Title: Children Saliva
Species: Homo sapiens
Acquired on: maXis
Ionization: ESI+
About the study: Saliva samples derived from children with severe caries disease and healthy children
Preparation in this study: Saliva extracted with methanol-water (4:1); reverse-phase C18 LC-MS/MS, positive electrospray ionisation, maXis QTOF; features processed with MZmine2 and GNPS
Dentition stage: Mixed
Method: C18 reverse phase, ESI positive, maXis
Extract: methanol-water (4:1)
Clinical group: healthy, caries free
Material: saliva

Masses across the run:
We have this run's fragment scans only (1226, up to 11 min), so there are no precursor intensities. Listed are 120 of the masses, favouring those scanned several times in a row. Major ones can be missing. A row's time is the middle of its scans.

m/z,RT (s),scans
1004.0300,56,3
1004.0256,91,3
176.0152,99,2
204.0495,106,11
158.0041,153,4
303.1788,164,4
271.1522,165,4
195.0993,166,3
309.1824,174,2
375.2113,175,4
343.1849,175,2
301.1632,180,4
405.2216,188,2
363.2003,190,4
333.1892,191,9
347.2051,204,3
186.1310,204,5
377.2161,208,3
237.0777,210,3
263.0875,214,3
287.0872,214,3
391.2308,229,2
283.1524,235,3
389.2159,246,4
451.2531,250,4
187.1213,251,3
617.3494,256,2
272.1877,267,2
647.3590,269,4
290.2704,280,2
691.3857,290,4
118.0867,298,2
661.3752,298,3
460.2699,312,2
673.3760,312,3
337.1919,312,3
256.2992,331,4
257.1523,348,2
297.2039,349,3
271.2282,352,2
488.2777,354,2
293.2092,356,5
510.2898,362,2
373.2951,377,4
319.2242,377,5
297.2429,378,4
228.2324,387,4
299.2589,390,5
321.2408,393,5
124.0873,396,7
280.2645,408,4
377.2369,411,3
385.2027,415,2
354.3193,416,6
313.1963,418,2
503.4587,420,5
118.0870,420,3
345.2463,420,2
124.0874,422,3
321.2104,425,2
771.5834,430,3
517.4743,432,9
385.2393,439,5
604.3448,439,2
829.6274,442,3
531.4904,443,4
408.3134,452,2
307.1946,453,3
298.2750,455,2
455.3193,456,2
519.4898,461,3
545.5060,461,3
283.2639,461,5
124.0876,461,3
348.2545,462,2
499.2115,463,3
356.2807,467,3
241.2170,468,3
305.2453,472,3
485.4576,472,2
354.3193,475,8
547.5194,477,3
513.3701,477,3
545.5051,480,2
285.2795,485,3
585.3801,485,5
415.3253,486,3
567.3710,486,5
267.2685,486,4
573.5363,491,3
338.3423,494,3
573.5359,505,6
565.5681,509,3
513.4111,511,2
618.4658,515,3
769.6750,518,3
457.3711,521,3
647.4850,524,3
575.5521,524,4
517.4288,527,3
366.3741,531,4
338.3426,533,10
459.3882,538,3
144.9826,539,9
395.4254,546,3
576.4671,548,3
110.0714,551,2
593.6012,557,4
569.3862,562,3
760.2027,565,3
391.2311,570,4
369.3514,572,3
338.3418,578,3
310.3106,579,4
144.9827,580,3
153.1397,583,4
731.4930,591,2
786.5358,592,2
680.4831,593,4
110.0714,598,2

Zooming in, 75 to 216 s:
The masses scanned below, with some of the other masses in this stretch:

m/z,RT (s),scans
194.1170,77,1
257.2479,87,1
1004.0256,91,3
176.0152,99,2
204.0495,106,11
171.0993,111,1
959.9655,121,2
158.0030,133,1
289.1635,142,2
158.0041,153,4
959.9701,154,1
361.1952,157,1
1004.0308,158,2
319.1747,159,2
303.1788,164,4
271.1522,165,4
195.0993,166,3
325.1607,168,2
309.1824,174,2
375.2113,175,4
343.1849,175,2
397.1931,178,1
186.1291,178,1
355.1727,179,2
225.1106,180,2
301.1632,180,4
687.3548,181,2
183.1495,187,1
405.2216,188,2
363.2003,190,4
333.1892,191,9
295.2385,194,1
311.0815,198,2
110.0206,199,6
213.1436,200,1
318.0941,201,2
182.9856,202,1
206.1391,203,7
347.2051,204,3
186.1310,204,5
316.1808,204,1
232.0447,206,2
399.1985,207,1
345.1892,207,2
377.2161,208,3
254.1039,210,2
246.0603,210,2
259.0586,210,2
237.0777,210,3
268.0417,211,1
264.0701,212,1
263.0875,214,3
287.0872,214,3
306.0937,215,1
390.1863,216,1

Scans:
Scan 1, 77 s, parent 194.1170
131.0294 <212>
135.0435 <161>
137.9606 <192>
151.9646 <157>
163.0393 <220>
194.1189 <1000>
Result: Best ion formula, uncertain: C11H16NO2+. A better scan would help confirm this.

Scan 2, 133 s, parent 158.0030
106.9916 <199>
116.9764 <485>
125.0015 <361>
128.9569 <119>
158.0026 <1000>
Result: Likely inorganic or metal-containing ion. A better scan would help confirm this.

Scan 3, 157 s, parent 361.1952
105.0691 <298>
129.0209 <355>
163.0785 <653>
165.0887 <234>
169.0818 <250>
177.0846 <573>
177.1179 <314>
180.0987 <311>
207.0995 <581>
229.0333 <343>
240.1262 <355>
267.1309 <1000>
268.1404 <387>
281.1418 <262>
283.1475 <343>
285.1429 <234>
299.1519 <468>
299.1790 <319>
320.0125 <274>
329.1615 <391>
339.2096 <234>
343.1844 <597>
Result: Mass differences fit H2O to 343.1844, C6H6 to 283.1475. Formula: undetermined. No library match.

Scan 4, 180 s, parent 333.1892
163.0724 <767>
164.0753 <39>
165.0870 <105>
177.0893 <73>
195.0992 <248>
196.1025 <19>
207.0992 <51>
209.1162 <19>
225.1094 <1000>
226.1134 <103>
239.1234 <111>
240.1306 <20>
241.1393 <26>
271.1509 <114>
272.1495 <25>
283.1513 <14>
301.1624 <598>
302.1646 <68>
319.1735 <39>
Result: Ion C12H25N6O5+, likely [M+H]+ of C12H24N6O5; structure open.
Candidates for C12H24N6O5 [M+H]+, with the chance of each: COCN(COC)c1nc(NCO)nc(N(COC)COC)n1, p=47%; COCNc1nc(N(CO)COC)nc(N(COC)COC)n1, p=30%; none of these, p=23%
Fragment ions: 165.0870 C5H13N2O4+ loss of C7H12N4O; 195.0992 C9H13N3O2+•; 225.1094 C10H15N3O3+•; 239.1234 C9H15N6O2+; 271.1509 C10H19N6O3+ loss of C2H6O2; 301.1624 C11H21N6O4+ loss of CH4O

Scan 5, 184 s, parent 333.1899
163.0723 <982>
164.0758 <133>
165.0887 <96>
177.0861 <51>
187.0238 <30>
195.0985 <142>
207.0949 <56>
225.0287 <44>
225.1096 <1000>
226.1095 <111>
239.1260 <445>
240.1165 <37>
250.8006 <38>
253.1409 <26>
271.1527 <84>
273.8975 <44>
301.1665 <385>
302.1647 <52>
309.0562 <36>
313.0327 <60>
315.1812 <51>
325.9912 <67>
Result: Ion C12H25N6O5+, likely [M+H]+ of C12H24N6O5; structure open.
Candidates for C12H24N6O5 [M+H]+, with the chance of each: COCN(COC)c1nc(NCO)nc(N(COC)COC)n1, p=47%; COCNc1nc(N(CO)COC)nc(N(COC)COC)n1, p=30%; none of these, p=23%
Fragment ions: 165.0887 C6H9N6+; 177.0861 C6H13N2O4+ loss of C6H12N4O; 195.0985 C6H15N2O5+ loss of C6H10N4; 225.1096 C10H15N3O3+•; 239.1260 C9H15N6O2+

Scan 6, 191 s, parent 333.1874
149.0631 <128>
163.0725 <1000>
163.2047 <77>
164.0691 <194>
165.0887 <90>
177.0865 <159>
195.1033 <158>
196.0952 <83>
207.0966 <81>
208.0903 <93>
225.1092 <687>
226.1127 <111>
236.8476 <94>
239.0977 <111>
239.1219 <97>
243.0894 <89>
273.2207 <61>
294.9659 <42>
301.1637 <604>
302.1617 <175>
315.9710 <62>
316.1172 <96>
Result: Ion C12H25N6O5+, likely [M+H]+ of C12H24N6O5; structure open.
Candidates for C12H24N6O5 [M+H]+, with the chance of each: COCN(COC)c1nc(NCO)nc(N(COC)COC)n1, p=47%; COCNc1nc(N(CO)COC)nc(N(COC)COC)n1, p=30%; none of these, p=23%
Fragment ions: 163.0725 C6H7N6+; 164.0691 C7H8N4O+•; 165.0887 C6H9N6+; 177.0865 C6H13N2O4+ loss of C6H12N4O; 207.0966 C7H15N2O5+ loss of C5H10N4; 225.1092 C10H15N3O3+•; 301.1637 C11H21N6O4+ loss of CH4O

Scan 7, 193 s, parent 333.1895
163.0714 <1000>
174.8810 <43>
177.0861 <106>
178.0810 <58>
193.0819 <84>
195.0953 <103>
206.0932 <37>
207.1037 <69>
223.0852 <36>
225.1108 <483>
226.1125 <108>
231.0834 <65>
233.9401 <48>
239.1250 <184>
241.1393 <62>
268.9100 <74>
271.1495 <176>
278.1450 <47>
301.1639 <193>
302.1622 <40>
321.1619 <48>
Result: Ion C12H25N6O5+, likely [M+H]+ of C12H24N6O5; structure open.
Candidates for C12H24N6O5 [M+H]+, with the chance of each: COCN(COC)c1nc(NCO)nc(N(COC)COC)n1, p=47%; COCNc1nc(N(CO)COC)nc(N(COC)COC)n1, p=30%; none of these, p=23%
Fragment ions: 163.0714 C5H11N2O4+ loss of C7H14N4O; 177.0861 C6H13N2O4+ loss of C6H12N4O; 193.0819 C6H13N2O5+ loss of C6H12N4; 225.1108 C10H15N3O3+•; 231.0834 C6H11N6O4+ loss of C6H14O; 239.1250 C9H15N6O2+; 241.1393 C9H17N6O2+ loss of C3H8O3; 271.1495 C10H19N6O3+ loss of C2H6O2; 278.1450 C9H20N5O5+ loss of C3H5N

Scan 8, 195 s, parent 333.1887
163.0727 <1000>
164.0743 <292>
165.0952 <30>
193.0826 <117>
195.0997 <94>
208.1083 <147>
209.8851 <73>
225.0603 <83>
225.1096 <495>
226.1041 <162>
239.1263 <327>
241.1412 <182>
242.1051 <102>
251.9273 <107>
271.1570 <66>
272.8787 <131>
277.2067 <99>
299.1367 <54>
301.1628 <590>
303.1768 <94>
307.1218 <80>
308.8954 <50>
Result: Tentatively COCN(COC)c1nc(NCO)nc(N(COC)COC)n1 or a related isomer (C12H24N6O5, [M+H]+).
Candidates for C12H24N6O5 [M+H]+, with the chance of each: COCN(COC)c1nc(NCO)nc(N(COC)COC)n1, p=20%; COCNc1nc(N(CO)COC)nc(N(COC)COC)n1, p=13%; COCN(C)c1nc(N(CO)COC)nc(N(CO)COC)n1, p=5%; none of these, p=62%
Fragment ions: 163.0727 C6H7N6+; 193.0826 C6H13N2O5+ loss of C6H12N4; 208.1083 C10H14N3O2+; 225.1096 C10H15N3O3+•; 241.1412 C9H17N6O2+ loss of C3H8O3; 301.1628 C11H21N6O4+ loss of CH4O; 303.1768 C11H23N6O4+ loss of CH2O

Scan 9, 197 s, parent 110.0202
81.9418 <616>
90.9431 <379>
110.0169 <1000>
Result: Likely inorganic or metal-containing ion. A better scan would help confirm this.

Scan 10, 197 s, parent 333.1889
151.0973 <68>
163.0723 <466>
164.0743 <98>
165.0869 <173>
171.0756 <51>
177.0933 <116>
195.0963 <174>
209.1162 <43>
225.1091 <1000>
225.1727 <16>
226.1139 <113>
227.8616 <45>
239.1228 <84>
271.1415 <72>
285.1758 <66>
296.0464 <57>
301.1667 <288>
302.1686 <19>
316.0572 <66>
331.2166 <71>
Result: Ion C12H25N6O5+, likely [M+H]+ of C12H24N6O5; structure open.
Candidates for C12H24N6O5 [M+H]+, with the chance of each: COCN(COC)c1nc(NCO)nc(N(COC)COC)n1, p=47%; COCNc1nc(N(CO)COC)nc(N(COC)COC)n1, p=30%; none of these, p=23%
Fragment ions: 165.0869 C5H13N2O4+ loss of C7H12N4O; 171.0756 C7H11N2O3+ loss of C5H14N4O2; 225.1091 C10H15N3O3+•; 271.1415 C11H19N4O4+ loss of CH6N2O

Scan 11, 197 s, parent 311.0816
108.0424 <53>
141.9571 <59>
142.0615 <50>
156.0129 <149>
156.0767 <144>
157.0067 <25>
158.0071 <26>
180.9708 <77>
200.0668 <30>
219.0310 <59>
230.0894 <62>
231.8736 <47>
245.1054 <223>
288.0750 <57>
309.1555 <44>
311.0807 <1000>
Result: The ion is C12H15N4O4S+.

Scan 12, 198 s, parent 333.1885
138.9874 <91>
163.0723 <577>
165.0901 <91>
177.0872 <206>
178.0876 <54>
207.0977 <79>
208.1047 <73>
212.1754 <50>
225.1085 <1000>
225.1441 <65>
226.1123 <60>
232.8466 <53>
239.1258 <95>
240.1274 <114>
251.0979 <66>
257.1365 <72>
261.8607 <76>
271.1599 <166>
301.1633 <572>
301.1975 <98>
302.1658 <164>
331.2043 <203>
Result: Best ion formula, uncertain: C12H25N6O5+.

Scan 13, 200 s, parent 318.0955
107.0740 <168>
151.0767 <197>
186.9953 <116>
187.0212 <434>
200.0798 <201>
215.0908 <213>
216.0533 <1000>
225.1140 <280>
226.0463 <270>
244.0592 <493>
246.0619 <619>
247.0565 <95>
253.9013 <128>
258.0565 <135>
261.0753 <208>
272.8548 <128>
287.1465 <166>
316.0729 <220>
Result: Formula: undetermined. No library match.

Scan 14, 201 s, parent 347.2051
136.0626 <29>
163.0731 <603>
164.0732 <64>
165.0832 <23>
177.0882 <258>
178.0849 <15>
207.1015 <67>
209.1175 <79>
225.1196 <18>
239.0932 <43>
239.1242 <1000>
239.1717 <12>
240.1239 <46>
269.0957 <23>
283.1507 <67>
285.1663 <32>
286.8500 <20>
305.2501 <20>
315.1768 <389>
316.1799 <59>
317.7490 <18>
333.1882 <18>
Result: The ion is C13H27N6O5+. Likely class: Triazines.
Fragment ions: 163.0731 C6H7N6+; 177.0882 C7H9N6+; 283.1507 C11H19N6O3+; 315.1768 C12H23N6O4+ loss of CH4O

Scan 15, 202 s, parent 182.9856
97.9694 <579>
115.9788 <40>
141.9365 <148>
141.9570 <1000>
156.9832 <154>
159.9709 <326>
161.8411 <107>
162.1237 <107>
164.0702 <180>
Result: Likely inorganic or metal-containing ion. A better scan would help confirm this.

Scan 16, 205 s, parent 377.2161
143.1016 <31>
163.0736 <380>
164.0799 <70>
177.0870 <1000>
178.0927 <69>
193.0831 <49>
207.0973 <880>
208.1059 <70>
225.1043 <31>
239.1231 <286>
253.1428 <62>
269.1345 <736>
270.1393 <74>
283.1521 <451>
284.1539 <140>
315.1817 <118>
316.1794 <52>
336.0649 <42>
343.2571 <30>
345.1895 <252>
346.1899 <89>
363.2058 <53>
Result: C14H28N6O6, [M+H]+: COCN(CO)c1nc(N(COC)COC)nc(N(COC)COC)n1 or an isomer (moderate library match).
Fragment ions: 239.1231 C8H19N2O6+ loss of C6H10N4; 283.1521 C11H19N6O3+

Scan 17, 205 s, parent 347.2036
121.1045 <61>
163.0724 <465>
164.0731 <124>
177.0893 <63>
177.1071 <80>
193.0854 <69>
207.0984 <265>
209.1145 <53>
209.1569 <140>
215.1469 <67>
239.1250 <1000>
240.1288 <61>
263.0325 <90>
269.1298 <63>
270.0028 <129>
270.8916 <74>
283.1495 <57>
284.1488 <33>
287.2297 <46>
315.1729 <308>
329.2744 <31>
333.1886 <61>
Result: [M+H]+ of C13H26N6O5; best candidate, uncertain: COCNc1nc(N(COC)COC)nc(N(COC)COC)n1.
Candidates for C13H26N6O5 [M+H]+, with the chance of each: COCNc1nc(N(COC)COC)nc(N(COC)COC)n1, p=65%; none of these, p=35%
Fragment ions: 163.0724 C6H7N6+; 207.0984 C7H15N2O5+ loss of C6H12N4; 209.1145 C7H17N2O5+ loss of C6H10N4; 239.1250 C11H17N3O3+•; 283.1495 C11H19N6O3+; 333.1886 C12H25N6O5+ loss of CH2

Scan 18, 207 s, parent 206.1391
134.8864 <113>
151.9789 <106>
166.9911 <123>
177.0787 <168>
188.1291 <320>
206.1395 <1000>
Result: Ion C9H20NO4+, likely [M+H]+ of C9H19NO4; structure open.

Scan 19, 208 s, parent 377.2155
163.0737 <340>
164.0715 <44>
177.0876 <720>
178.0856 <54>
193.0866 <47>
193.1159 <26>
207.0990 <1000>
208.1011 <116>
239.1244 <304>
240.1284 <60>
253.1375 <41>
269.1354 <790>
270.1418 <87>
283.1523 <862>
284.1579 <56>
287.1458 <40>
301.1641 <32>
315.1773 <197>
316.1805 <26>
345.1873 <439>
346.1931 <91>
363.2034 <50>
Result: C14H28N6O6, [M+H]+: c1(N(COC)COC)nc(N(CO)COC)nc(N(COC)COC)n1 or an isomer (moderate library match).
Fragment ions: 163.0737 C8H9N3O+•; 207.0990 C8H11N6O+; 239.1244 C8H19N2O6+ loss of C6H10N4; 269.1354 C12H19N3O4+•; 287.1458 C10H19N6O4+ loss of C4H10O2

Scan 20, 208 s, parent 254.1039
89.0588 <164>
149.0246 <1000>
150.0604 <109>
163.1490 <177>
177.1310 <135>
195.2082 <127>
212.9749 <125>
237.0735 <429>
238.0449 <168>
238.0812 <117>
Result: Best ion formula, uncertain: C12H16NO5+. A better scan would help confirm this.

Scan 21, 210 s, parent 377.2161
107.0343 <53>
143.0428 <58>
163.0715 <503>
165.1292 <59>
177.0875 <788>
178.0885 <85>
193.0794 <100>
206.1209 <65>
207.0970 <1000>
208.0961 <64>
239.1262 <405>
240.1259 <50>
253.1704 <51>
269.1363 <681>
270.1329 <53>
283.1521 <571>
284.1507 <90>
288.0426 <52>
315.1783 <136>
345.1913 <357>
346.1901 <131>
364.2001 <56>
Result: Level 3: C14H28N6O6 | [M+H]+ | COCN(CO)c1nc(N(COC)COC)nc(N(COC)COC)n1 or isomer.
Fragment ions: 207.0970 C7H15N2O5+ loss of C7H14N4O; 269.1363 C12H19N3O4+•; 283.1521 C11H19N6O3+

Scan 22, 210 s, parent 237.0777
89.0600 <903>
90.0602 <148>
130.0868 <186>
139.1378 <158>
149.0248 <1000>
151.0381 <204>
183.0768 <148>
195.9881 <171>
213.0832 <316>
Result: The ion is C12H13O5+. A better scan would help confirm this.

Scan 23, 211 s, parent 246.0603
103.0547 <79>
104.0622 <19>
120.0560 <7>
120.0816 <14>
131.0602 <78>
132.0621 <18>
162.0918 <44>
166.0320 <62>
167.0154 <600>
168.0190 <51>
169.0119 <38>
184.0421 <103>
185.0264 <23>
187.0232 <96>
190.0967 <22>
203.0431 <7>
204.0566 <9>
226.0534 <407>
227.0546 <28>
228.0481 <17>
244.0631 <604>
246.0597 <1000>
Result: The ion is C10H13FNO3S+. Likely class: Benzene and substituted derivatives.
Fragment ions: 167.0154 C8H7O2S+ loss of C2H6FNO; 169.0119 C8H6FOS+ loss of C2H7NO2; 184.0421 C8H10NO2S+ loss of C2H3FO; 187.0232 C8H8FO2S+ loss of C2H5NO; 226.0534 C10H12NO3S+ loss of HF; 246.0597 precursor

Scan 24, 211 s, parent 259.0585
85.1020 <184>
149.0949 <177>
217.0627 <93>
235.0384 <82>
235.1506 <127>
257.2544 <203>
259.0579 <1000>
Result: Best ion formula, uncertain: C12H12NaO5+. This ion alone may not settle the call.

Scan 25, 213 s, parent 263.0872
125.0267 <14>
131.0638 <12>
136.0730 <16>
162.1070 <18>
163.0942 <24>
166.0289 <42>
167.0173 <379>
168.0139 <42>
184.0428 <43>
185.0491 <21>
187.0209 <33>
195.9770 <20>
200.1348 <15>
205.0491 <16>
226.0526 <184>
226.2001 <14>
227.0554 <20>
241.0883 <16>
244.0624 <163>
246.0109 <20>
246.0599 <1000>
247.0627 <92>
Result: Likely 4-(2-acetamidoethyl)benzenesulfonyl fluoride, CC(=O)NCCc1ccc(S(=O)(=O)F)cc1 (C10H12FNO3S, [M+NH4]+). Likely class: Benzene and substituted derivatives.
Candidates for C10H12FNO3S [M+NH4]+, with the chance of each: 4-(2-acetamidoethyl)benzenesulfonyl fluoride, CC(=O)NCCc1ccc(S(=O)(=O)F)cc1, p=73%; none of these, p=27%
Fragment ions: 166.0289 C8H5FNO2+; 167.0173 C5H8FO3S+ loss of C5H8N2; 246.0599 C10H13FNO3S+ loss of NH3

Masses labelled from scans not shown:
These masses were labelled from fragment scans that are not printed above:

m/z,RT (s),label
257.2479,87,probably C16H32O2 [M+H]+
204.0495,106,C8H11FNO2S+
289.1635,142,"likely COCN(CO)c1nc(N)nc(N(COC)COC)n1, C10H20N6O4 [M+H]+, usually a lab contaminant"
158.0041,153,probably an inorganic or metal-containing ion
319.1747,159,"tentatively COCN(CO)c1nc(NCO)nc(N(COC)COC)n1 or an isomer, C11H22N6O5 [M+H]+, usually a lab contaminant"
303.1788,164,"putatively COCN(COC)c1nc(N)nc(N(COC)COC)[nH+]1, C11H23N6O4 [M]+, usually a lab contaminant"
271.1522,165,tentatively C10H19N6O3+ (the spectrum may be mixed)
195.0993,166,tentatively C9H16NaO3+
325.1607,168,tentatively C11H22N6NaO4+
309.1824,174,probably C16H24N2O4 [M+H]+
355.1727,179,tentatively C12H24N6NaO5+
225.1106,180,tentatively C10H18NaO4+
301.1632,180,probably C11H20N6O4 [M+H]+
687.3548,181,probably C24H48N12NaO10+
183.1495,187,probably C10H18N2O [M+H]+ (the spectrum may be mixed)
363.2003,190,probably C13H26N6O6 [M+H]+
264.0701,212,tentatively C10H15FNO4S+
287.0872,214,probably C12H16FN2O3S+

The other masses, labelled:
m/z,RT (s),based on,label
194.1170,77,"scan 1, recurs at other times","tentatively C11H16NO2+ (perhaps background, or a peak's tail)"
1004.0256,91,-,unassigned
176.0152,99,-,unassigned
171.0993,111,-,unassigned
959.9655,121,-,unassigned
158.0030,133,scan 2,probably an inorganic or metal-containing ion
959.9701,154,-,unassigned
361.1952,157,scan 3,unassigned
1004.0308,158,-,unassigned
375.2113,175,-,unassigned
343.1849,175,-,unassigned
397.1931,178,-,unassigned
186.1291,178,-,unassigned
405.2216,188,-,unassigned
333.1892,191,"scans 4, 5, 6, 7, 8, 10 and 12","tentatively COCN(COC)c1nc(NCO)nc(N(COC)COC)n1 or an isomer, C12H24N6O5 [M+H]+, usually a lab contaminant"
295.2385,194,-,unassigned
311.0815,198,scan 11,probably C12H15N4O4S+
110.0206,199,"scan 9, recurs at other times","probably an inorganic or metal-containing ion (perhaps background, or a peak's tail)"
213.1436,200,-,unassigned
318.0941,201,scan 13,unassigned
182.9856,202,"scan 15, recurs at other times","probably an inorganic or metal-containing ion (perhaps background, or a peak's tail)"
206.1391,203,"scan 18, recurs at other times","probably C9H19NO4 [M+H]+ (perhaps background, or a peak's tail)"
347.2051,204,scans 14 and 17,"tentatively COCNc1nc(N(COC)COC)nc(N(COC)COC)n1, C13H26N6O5 [M+H]+, usually a lab contaminant"
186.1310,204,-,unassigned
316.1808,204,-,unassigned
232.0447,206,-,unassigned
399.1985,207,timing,"probably [M+Na]+ of the molecule that gives 377.2161 (tentatively COCN(CO)c1nc(N(COC)COC)nc(N(COC)COC)n1 or an isomer), usually a lab contaminant"
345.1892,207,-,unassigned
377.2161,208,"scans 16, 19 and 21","tentatively COCN(CO)c1nc(N(COC)COC)nc(N(COC)COC)n1 or an isomer, C14H28N6O6 [M+H]+, usually a lab contaminant"
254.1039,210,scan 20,tentatively C12H16NO5+
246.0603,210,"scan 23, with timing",probably [M+H]+ of the molecule that gives 263.0875 (likely 4-(2-acetamidoethyl)benzenesulfonyl fluoride)
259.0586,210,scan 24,tentatively C12H12NaO5+
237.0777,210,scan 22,probably C12H13O5+
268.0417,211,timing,probably [M+Na]+ of the molecule that gives 263.0875 (likely 4-(2-acetamidoethyl)benzenesulfonyl fluoride)
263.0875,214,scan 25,"likely 4-(2-acetamidoethyl)benzenesulfonyl fluoride, C10H12FNO3S [M+NH4]+"
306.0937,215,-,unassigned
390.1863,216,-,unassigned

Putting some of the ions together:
- At 208 s, 2 masses probably come from one molecule, tentatively COCN(CO)c1nc(N(COC)COC)nc(N(COC)COC)n1 or an isomer (C14H28N6O6), usually a lab contaminant: 377.2161 [M+H]+ and 399.1985 [M+Na]+.
- At 214 s, 3 masses probably come from one molecule, likely 4-(2-acetamidoethyl)benzenesulfonyl fluoride (C10H12FNO3S): 263.0875 [M+NH4]+, 246.0603 [M+H]+ and 268.0417 [M+Na]+.